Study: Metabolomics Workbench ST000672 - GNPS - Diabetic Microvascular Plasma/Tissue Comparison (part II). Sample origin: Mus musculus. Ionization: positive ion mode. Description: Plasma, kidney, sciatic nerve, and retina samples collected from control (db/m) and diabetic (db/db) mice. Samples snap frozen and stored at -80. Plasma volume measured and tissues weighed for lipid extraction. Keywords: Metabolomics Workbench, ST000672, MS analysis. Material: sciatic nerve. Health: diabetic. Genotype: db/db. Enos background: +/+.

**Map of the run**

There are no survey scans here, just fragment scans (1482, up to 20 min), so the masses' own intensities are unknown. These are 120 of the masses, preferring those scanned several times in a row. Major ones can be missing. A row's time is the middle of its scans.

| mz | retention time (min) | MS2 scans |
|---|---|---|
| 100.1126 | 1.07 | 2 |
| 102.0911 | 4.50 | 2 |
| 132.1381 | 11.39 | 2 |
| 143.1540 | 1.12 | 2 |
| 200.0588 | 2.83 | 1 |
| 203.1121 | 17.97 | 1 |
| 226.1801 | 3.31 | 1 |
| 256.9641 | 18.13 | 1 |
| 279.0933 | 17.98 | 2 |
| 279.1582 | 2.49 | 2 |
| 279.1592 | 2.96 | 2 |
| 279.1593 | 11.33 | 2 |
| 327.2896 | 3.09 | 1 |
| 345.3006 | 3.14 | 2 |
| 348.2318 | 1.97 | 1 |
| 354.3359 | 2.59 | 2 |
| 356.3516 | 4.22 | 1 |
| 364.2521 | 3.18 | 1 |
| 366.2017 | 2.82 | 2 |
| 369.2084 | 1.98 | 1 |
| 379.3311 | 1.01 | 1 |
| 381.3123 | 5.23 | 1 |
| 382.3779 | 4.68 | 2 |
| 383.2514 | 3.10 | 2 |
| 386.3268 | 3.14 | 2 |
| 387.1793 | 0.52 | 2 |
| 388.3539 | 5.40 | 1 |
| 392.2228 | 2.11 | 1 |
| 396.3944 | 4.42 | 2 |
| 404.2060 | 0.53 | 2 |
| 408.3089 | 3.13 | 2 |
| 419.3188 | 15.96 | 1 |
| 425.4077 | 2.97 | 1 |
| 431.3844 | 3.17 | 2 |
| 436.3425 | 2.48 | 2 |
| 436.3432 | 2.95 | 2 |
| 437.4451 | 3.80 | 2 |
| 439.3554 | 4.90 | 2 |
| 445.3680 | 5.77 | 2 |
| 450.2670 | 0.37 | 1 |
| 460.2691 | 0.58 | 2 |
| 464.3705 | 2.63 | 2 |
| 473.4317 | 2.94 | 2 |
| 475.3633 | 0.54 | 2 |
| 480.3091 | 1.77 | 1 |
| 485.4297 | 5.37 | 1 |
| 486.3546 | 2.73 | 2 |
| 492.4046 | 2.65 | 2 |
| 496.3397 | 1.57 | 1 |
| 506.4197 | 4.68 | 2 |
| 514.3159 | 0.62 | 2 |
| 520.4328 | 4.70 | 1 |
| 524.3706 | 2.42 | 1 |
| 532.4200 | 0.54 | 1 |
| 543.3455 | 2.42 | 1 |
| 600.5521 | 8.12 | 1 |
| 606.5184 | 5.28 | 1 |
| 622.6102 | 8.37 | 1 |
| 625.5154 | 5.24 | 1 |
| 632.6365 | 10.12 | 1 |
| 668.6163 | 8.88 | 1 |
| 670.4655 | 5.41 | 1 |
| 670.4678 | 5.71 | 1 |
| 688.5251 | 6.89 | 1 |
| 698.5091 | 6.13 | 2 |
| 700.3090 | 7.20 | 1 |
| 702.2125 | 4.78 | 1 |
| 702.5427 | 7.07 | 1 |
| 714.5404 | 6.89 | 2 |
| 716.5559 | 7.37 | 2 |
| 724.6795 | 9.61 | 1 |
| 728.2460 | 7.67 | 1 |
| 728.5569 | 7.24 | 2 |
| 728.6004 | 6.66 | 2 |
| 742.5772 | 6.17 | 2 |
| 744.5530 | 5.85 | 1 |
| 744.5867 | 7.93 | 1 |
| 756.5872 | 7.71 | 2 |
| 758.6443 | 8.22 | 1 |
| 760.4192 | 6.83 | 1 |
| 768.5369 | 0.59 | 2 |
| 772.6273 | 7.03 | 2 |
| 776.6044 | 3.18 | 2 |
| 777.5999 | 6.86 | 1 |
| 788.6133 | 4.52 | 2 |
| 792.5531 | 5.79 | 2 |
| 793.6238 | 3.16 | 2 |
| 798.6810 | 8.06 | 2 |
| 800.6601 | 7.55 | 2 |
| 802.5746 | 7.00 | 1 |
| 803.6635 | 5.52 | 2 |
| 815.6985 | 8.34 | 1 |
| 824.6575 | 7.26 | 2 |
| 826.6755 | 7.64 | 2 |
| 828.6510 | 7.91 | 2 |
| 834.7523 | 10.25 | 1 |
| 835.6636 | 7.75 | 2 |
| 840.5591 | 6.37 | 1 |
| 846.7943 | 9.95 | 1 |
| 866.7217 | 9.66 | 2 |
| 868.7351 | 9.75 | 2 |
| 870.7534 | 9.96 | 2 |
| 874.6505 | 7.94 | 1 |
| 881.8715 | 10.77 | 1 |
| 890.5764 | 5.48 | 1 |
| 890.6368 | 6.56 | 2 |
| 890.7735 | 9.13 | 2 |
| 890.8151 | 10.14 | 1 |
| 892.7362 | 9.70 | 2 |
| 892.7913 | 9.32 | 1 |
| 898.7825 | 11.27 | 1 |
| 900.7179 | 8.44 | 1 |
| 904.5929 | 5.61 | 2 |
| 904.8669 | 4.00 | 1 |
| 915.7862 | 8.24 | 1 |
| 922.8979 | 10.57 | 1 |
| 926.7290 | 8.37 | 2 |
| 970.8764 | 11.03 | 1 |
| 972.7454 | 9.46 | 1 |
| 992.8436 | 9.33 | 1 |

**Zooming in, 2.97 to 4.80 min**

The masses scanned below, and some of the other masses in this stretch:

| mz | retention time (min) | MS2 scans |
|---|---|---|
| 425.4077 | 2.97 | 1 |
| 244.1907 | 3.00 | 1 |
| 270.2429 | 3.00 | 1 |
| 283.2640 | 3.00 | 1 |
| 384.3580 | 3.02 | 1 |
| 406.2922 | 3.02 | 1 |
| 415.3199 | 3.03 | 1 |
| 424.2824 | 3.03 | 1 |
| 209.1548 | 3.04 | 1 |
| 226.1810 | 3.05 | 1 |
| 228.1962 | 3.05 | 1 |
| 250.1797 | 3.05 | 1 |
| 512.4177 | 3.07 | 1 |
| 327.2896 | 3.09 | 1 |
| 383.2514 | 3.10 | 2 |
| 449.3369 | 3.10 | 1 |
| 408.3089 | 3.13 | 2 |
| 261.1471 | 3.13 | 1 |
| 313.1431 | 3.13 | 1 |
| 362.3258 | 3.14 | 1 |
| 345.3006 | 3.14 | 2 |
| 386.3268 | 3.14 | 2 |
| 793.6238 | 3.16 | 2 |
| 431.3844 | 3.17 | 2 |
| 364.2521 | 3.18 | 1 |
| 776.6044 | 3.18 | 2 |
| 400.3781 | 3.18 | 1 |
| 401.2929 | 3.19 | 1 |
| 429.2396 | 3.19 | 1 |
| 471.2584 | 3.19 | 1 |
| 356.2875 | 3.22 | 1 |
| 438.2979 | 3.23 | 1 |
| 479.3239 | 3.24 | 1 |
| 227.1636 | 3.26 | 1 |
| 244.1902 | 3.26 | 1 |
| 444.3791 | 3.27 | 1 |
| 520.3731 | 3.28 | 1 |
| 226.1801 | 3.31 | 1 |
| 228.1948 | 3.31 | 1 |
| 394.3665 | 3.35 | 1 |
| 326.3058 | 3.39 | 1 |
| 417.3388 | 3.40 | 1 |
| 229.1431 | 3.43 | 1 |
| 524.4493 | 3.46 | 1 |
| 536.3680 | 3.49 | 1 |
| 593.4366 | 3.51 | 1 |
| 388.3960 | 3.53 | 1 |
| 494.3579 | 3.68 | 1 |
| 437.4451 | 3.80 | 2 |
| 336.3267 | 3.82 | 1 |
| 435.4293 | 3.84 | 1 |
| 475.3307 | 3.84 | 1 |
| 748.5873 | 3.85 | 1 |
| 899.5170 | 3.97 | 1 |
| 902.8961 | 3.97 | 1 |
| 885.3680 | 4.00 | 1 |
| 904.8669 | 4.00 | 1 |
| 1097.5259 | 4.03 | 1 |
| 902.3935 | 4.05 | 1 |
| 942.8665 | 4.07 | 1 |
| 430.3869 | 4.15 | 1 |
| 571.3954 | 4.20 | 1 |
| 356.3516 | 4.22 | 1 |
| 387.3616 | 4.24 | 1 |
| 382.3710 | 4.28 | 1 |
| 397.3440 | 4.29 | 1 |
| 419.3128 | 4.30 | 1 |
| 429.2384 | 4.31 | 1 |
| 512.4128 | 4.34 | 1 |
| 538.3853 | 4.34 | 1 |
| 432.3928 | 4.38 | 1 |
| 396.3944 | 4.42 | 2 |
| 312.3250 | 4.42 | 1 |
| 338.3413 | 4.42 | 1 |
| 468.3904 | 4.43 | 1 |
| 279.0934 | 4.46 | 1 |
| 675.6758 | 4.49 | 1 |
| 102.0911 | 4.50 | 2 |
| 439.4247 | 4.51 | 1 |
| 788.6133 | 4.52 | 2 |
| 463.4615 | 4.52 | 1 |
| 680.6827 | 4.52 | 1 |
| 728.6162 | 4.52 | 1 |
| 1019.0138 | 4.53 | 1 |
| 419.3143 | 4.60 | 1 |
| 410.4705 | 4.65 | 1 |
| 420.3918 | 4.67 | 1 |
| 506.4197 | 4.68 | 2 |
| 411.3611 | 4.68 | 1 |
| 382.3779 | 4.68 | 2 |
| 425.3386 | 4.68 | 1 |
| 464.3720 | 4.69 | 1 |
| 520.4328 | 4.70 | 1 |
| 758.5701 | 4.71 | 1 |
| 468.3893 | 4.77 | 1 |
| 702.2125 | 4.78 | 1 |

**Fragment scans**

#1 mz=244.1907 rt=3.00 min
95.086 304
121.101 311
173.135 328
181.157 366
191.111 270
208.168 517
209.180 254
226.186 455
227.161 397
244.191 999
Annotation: Best ion formula, uncertain: C13H26NO3+.

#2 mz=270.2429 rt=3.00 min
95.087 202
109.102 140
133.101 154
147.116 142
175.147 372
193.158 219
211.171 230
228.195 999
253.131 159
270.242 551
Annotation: Ion formula C16H32NO2+; adduct and structure open. Confidence 0.98.
Annotated peaks:
  109.102 C8H13+ loss of C8H19NO2
  133.101 C10H13+
  147.116 C11H15+
  175.147 C13H19+
  193.158 C13H21O+
  228.195 C13H26NO2+ loss of C3H6
  270.242 C16H32NO2+ precursor

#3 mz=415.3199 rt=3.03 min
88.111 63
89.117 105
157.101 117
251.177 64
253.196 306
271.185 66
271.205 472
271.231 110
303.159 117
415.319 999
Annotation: Ion formula C27H43O3+; adduct and structure open. Confidence 0.99.
Annotated peaks:
  157.101 C12H13+
  253.196 C19H25+ loss of C8H18O3
  271.205 C19H27O+ loss of C8H16O2
  415.319 C27H43O3+ precursor
Chance of each structure for C27H42O3 [M+H]+:
  Pseudodiosgenin, CC1=C(CCC(C)CO)OC2CC3C4CC=C5CC(O)CCC5(C)C4CCC3(C)C12: 13%
  diosgenin, CC1CCC2(OC1)OC1CC3C4CC=C5CC(O)CCC5(C)C4CCC3(C)C1C2C: 11%
  CC1CCC2(OC1)OC1CC3C4CC5OC56CCCCC6(C)C4CCC3(C)C1C2C: 6%
  not listed: 70%

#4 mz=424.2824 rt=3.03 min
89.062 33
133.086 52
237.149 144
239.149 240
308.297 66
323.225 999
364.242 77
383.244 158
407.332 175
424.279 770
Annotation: Fragments with one fitting formula: 133.086 C6H13O3+. Ranked ion formulas (unconfirmed): C27H38NO3+, score 0.48. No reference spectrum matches.

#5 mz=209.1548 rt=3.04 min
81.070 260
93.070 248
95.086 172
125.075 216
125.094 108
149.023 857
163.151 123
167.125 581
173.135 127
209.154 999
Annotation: Mass differences fit 2 H2O to 173.135, CH2O2 to 163.151. Fragments with one fitting formula: 95.086 C7H11+, 93.070 C7H9+, 81.070 C6H9+. No confident formula. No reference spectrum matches.

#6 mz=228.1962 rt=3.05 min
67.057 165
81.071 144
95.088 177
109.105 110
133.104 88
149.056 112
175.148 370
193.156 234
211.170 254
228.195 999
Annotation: Ion formula C13H26NO2+; adduct and structure open. A better scan would help confirm this.

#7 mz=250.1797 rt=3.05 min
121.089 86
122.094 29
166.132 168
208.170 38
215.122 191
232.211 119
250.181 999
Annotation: Best ion formula, uncertain: C15H24NO2+.

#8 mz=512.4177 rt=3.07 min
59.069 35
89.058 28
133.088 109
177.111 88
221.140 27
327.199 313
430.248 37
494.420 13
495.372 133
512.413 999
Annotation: Best ion formula, uncertain: C26H58NO8+. A better scan would help confirm this.

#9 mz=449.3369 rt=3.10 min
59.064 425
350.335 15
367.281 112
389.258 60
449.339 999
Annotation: Best ion formula, uncertain: C26H45N2O4+. Another ion of the same compound would help confirm this.

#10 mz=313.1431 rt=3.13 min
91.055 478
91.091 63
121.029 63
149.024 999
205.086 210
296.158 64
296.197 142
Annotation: [M+H]+ of C19H20O4; probably Benzyl butyl phthalate, CCCCOC(=O)c1ccccc1C(=O)OCc1ccccc1 or a near isomer. Confidence 0.80. Class: Benzene and substituted derivatives.
Annotated peaks:
  91.055 C7H7+
  121.029 C7H5O2+ loss of C12H16O2
  149.024 C8H5O3+ loss of C11H16O
  205.086 C12H13O3+ loss of C7H8O
Chance of each structure for C19H20O4 [M+H]+:
  Benzyl butyl phthalate, CCCCOC(=O)c1ccccc1C(=O)OCc1ccccc1: 44%
  not listed: 56%

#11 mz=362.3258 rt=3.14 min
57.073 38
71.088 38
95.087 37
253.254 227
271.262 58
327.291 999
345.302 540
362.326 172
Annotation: Likely the lipid MG 17:0 (C20H40O4, [M+NH4]+). Confidence 0.83.
Annotated peaks:
  253.254 C17H33O+
  271.262 C17H35O2+ loss of C3H9NO2
  327.291 C20H39O3+ loss of H2O + NH3
  345.302 C20H41O4+ loss of NH3
  362.326 C20H44NO4+ precursor

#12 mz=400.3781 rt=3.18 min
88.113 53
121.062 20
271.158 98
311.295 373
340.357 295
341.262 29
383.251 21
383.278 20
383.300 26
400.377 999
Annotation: Best ion formula, uncertain: C24H50NO3+. A better scan would help confirm this. Confidence 0.78.
Annotated peaks:
  88.113 C5H14N+
  311.295 C20H39O2+ loss of C4H11NO
  340.357 C22H46NO+ loss of C2H4O2
  400.377 C24H50NO3+ precursor

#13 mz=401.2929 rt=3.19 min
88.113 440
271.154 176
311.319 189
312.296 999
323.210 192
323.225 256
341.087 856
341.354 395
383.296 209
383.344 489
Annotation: Fragments with one fitting formula: 88.113 C5H14N+. No confident formula. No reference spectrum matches.

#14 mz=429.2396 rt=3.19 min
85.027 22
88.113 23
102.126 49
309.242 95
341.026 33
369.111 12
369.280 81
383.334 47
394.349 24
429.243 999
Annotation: Best ion formula, uncertain: C24H38KO4+. Another ion of the same compound would help confirm this.

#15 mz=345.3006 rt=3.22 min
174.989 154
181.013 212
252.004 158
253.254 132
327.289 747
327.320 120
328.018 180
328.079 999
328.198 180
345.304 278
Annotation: Comes out with scan 11, and together they fit one molecule, C20H40O4, as [M+NH4]+ there and [M+H]+ here. That would make the ion C20H41O4+.

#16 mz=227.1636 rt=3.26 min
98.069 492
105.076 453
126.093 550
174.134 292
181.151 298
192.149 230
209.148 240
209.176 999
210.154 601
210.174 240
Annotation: Best ion formula, uncertain: C13H23O3+. Another ion of the same compound would help confirm this. Some main peaks are unassigned, so the spectrum may be mixed.

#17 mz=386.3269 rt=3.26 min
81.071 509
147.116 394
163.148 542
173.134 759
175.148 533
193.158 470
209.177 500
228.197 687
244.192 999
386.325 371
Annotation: Ranked ion formulas (unconfirmed): C22H44NO4+, score 0.69. Assuming C22H44NO4+: fragment formulas: 244.192 C13H26NO3+, 228.197 C13H26NO2+, 193.158 C13H21O+, 175.148 C13H19+, 173.134 C13H17+, 163.148 C12H19+, 147.116 C11H15+. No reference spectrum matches.

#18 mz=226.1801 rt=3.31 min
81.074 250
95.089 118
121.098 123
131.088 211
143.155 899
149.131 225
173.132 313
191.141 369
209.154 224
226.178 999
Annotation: Mass differences fit NH3 to 209.154. No confident formula. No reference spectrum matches.

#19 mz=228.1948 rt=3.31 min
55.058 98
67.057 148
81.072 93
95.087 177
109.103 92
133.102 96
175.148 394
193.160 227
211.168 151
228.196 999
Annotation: Ion formula C13H26NO2+; adduct and structure open. A better scan would help confirm this.

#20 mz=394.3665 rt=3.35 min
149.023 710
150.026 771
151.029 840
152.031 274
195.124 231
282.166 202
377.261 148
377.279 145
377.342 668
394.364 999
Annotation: Mass differences fit NH3 to 377.342. No confident formula. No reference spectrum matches.

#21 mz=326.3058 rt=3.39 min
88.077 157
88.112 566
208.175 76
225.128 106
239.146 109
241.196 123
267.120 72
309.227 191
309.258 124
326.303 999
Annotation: Fragments with one fitting formula: 88.112 C5H14N+. No confident formula. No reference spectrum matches.

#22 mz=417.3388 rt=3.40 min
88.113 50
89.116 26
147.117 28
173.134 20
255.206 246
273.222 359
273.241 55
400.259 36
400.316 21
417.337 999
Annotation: Fragments with one fitting formula: 173.134 C13H17+, 147.117 C11H15+, 88.113 C5H14N+. No confident formula. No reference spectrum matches.

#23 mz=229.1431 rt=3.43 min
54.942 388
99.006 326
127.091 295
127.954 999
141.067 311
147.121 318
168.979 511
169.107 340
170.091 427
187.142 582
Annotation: Best ion formula, uncertain: C12H21O4+. This spectrum alone may not be enough to confirm it.

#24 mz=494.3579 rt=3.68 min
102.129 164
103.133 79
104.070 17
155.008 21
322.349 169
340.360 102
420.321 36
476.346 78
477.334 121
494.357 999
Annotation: Mass differences fit NH3 to 477.334. Fragments with one fitting formula: 104.070 C4H10NO2+. No confident formula. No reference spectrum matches.

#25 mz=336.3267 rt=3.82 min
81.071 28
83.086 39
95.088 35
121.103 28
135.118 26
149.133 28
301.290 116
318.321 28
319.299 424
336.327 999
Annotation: Best ion formula, uncertain: C22H42NO+. Confidence 0.80.
Annotated peaks:
  83.086 C6H11+
  135.118 C10H15+
  149.133 C11H17+ loss of C11H25NO
  301.290 C22H37+ loss of H2O + NH3
  319.299 C22H39O+ loss of NH3
  336.327 C22H42NO+ precursor

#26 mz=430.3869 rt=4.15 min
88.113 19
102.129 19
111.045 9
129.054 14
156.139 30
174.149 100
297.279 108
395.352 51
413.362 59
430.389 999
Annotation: Best ion formula, uncertain: C25H52NO4+. A better scan would help confirm this. Confidence 0.86.
Annotated peaks:
  111.045 C6H7O2+
  129.054 C6H9O3+
  156.139 C9H18NO+
  174.149 C9H20NO2+
  297.279 C19H37O2+ loss of C6H15NO2
  395.352 C25H47O3+ loss of H2O + NH3
  413.362 C25H49O4+ loss of NH3
  430.389 C25H52NO4+ precursor

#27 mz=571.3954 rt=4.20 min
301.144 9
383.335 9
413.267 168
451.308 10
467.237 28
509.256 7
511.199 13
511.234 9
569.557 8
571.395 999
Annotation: Best ion formula, uncertain: C33H56NaO6+. Another ion of the same compound would help confirm this. Confidence 0.50.
Annotated peaks:
  301.144 C18H21O4+
  413.267 C24H38NaO4+ loss of C9H18O2
  451.308 C26H43O6+ loss of C7H13Na
  571.395 C33H56NaO6+ precursor

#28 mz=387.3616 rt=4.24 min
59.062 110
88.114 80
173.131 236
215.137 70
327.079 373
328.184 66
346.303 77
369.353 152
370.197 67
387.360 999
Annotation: Best ion formula, uncertain: C27H47O+.

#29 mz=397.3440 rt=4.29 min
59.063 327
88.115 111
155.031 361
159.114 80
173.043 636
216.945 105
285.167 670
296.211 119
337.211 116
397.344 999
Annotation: No confident formula. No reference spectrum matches.

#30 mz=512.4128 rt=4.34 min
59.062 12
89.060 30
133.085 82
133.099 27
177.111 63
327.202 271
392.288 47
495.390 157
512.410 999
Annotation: Mass differences fit NH3 to 495.390. Fragments with one fitting formula: 89.060 C4H9O2+. No confident formula. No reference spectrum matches.

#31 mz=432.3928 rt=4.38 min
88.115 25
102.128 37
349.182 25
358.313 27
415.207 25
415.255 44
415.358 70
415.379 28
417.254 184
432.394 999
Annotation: Fragments with one fitting formula: 102.128 C6H16N+. No confident formula. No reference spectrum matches.

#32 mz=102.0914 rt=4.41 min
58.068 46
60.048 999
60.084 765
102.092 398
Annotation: Best ion formula, uncertain: C5H12NO+.

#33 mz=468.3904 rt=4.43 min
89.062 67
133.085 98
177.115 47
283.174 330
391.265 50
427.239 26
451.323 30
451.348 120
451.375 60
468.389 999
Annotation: Ion formula C24H54NO7+; adduct and structure open. A better scan would help confirm this.

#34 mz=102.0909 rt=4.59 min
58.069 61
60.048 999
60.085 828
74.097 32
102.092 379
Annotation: Best ion formula, uncertain: C5H12NO+.

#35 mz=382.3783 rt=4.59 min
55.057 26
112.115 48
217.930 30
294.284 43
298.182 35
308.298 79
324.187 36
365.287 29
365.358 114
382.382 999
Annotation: Likely formula C23H47N3O ([M+H]+, ion C23H48N3O+).

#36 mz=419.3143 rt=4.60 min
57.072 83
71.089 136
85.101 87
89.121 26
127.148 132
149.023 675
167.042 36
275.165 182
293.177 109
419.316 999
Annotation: [M+H]+ of C26H42O4; probably Diisononyl phthalate, CC(C)CCCCCCOC(=O)c1ccccc1C(=O)OCCCCCCC(C)C or a near isomer. Confidence 0.76. Class: Benzene and substituted derivatives.
Annotated peaks:
  85.101 C6H13+
  127.148 C9H19+
  149.023 C8H5O3+
  275.165 C17H23O3+ loss of C9H20O
  293.177 C17H25O4+ loss of C9H18
  419.316 C26H43O4+ precursor

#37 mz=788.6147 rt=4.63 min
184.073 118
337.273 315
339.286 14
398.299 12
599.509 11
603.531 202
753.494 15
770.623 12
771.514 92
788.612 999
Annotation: Likely formula C44H86NO8P ([M+H]+, ion C44H87NO8P+). A better scan would help confirm this. Confidence 0.73.
Annotated peaks:
  184.073 C5H15NO4P+
  337.273 C21H37O3+
  788.612 C44H87NO8P+ precursor

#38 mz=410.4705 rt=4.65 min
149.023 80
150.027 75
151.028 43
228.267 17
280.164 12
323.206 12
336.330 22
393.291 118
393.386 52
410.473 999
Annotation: No confident formula. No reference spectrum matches.

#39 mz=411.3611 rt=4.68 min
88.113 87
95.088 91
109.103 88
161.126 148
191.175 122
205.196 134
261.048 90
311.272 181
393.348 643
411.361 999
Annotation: Ion formula C29H47O+; adduct and structure open.

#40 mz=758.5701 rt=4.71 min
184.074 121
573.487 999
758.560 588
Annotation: Ranked ion formulas (unconfirmed): C42H81NO8P+, score 0.42. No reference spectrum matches.

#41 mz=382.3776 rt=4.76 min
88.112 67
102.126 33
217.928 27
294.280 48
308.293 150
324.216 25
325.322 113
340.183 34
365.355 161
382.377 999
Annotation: A weak lead: FA 16:1 amide of spermidine, C23H47N3O, [M+H]+. Confidence 0.52.
Annotated peaks:
  88.112 C5H14N+
  294.280 C19H36NO+ loss of C4H12N2
  308.293 C20H38NO+ loss of C3H10N2
  325.322 C20H41N2O+ loss of C3H7N
  365.355 C23H45N2O+ loss of NH3
  382.377 C23H48N3O+ precursor

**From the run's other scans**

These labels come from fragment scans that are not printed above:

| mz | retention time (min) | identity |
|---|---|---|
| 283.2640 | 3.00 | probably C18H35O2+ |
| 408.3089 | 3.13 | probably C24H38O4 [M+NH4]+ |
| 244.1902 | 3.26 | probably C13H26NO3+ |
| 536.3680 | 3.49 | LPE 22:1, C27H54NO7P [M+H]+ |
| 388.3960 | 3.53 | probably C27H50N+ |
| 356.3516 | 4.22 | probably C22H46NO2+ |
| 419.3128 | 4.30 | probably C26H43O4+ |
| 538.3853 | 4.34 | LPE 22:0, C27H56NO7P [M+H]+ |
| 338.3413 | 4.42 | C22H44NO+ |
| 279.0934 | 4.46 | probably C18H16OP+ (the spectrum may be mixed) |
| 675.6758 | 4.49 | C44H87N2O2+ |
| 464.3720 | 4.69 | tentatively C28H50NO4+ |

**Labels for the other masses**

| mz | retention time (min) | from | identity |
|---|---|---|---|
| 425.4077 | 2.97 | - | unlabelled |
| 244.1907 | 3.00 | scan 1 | tentatively C13H26NO3+ |
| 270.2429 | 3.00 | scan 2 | C16H32NO2+ |
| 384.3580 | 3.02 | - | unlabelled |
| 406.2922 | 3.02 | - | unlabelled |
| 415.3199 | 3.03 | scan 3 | C27H43O3+ |
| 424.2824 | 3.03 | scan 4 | unlabelled |
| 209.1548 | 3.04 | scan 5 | unlabelled |
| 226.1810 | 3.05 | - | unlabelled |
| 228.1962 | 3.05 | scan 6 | probably C13H26NO2+ |
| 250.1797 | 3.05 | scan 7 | tentatively C15H24NO2+ |
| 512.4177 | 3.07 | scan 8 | tentatively C26H58NO8+ |
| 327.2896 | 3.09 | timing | probably [M+H-H2O]+ of the molecule that gives 362.3258 (likely MG 17:0) |
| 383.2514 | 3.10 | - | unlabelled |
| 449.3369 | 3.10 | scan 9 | tentatively C26H45N2O4+ |
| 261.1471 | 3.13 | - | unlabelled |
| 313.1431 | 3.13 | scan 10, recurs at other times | likely Benzyl butyl phthalate or an isomer, C19H20O4 [M+H]+, usually a lab contaminant (perhaps background, or a peak's tail) |
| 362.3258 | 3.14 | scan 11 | likely MG 17:0, C20H40O4 [M+NH4]+ |
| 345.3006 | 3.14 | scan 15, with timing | probably [M+H]+ of the molecule that gives 362.3258 (likely MG 17:0) |
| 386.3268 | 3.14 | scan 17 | unlabelled |
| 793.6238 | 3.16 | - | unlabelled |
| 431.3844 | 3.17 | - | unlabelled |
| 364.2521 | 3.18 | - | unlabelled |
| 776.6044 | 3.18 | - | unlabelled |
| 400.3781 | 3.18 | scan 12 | tentatively C24H50NO3+ |
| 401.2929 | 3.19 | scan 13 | unlabelled |
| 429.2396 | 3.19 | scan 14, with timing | probably [M+K]+ of the molecule that gives 408.3089 (C24H38O4) |
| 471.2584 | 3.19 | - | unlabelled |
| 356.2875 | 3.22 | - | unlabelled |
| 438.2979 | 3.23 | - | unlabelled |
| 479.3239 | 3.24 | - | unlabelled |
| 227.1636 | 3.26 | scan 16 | tentatively C13H23O3+ (the spectrum may be mixed) |
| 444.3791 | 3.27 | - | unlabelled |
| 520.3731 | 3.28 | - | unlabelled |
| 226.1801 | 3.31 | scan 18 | unlabelled |
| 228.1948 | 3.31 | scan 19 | probably C13H26NO2+ |
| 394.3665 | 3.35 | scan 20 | unlabelled |
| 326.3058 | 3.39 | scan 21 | unlabelled |
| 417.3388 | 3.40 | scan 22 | unlabelled |
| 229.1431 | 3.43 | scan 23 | tentatively C12H21O4+ |
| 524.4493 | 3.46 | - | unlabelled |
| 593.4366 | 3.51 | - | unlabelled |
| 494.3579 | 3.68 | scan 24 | unlabelled |
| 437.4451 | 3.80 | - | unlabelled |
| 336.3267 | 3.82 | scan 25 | tentatively C22H42NO+ |
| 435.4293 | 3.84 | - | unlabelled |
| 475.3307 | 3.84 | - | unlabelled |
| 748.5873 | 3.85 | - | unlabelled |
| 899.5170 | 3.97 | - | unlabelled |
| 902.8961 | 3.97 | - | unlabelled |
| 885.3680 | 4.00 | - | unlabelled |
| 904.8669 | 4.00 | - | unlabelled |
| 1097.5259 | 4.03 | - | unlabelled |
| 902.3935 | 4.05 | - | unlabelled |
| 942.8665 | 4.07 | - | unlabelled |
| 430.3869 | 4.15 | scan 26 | tentatively C25H52NO4+ |
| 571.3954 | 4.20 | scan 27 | tentatively C33H56NaO6+ |
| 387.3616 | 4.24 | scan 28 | tentatively C27H47O+ |
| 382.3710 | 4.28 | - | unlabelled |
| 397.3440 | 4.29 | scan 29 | unlabelled |
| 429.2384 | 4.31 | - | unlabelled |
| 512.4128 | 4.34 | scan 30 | unlabelled |
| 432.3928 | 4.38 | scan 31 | unlabelled |
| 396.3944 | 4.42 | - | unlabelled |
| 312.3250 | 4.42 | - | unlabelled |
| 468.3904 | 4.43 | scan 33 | probably C24H54NO7+ |
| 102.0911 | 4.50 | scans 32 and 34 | tentatively C5H12NO+ |
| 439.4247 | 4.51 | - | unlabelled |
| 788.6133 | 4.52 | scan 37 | probably C44H86NO8P [M+H]+ |
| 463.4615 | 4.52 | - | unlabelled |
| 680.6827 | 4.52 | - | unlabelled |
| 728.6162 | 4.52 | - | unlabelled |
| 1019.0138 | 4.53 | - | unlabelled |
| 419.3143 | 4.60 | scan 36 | likely Diisononyl phthalate or an isomer, C26H42O4 [M+H]+, usually a lab contaminant |
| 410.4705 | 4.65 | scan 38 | unlabelled |
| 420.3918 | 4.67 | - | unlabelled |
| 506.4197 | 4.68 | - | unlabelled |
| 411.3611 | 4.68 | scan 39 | probably C29H47O+ |
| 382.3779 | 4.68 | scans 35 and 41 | tentatively FA 16:1 amide of spermidine, C23H47N3O [M+H]+ |
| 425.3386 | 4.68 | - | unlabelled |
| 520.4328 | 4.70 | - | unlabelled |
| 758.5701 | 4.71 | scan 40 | unlabelled |
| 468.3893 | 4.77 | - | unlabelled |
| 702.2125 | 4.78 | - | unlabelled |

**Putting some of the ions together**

- At 3.13 min, 2 masses probably come from one molecule, C24H38O4: 408.3089 [M+NH4]+ and 429.2396 [M+K]+.
- At 3.14 min, 3 masses probably come from one molecule, likely MG 17:0 (C20H40O4): 362.3258 [M+NH4]+, 345.3006 [M+H]+ and 327.2896 [M+H-H2O]+.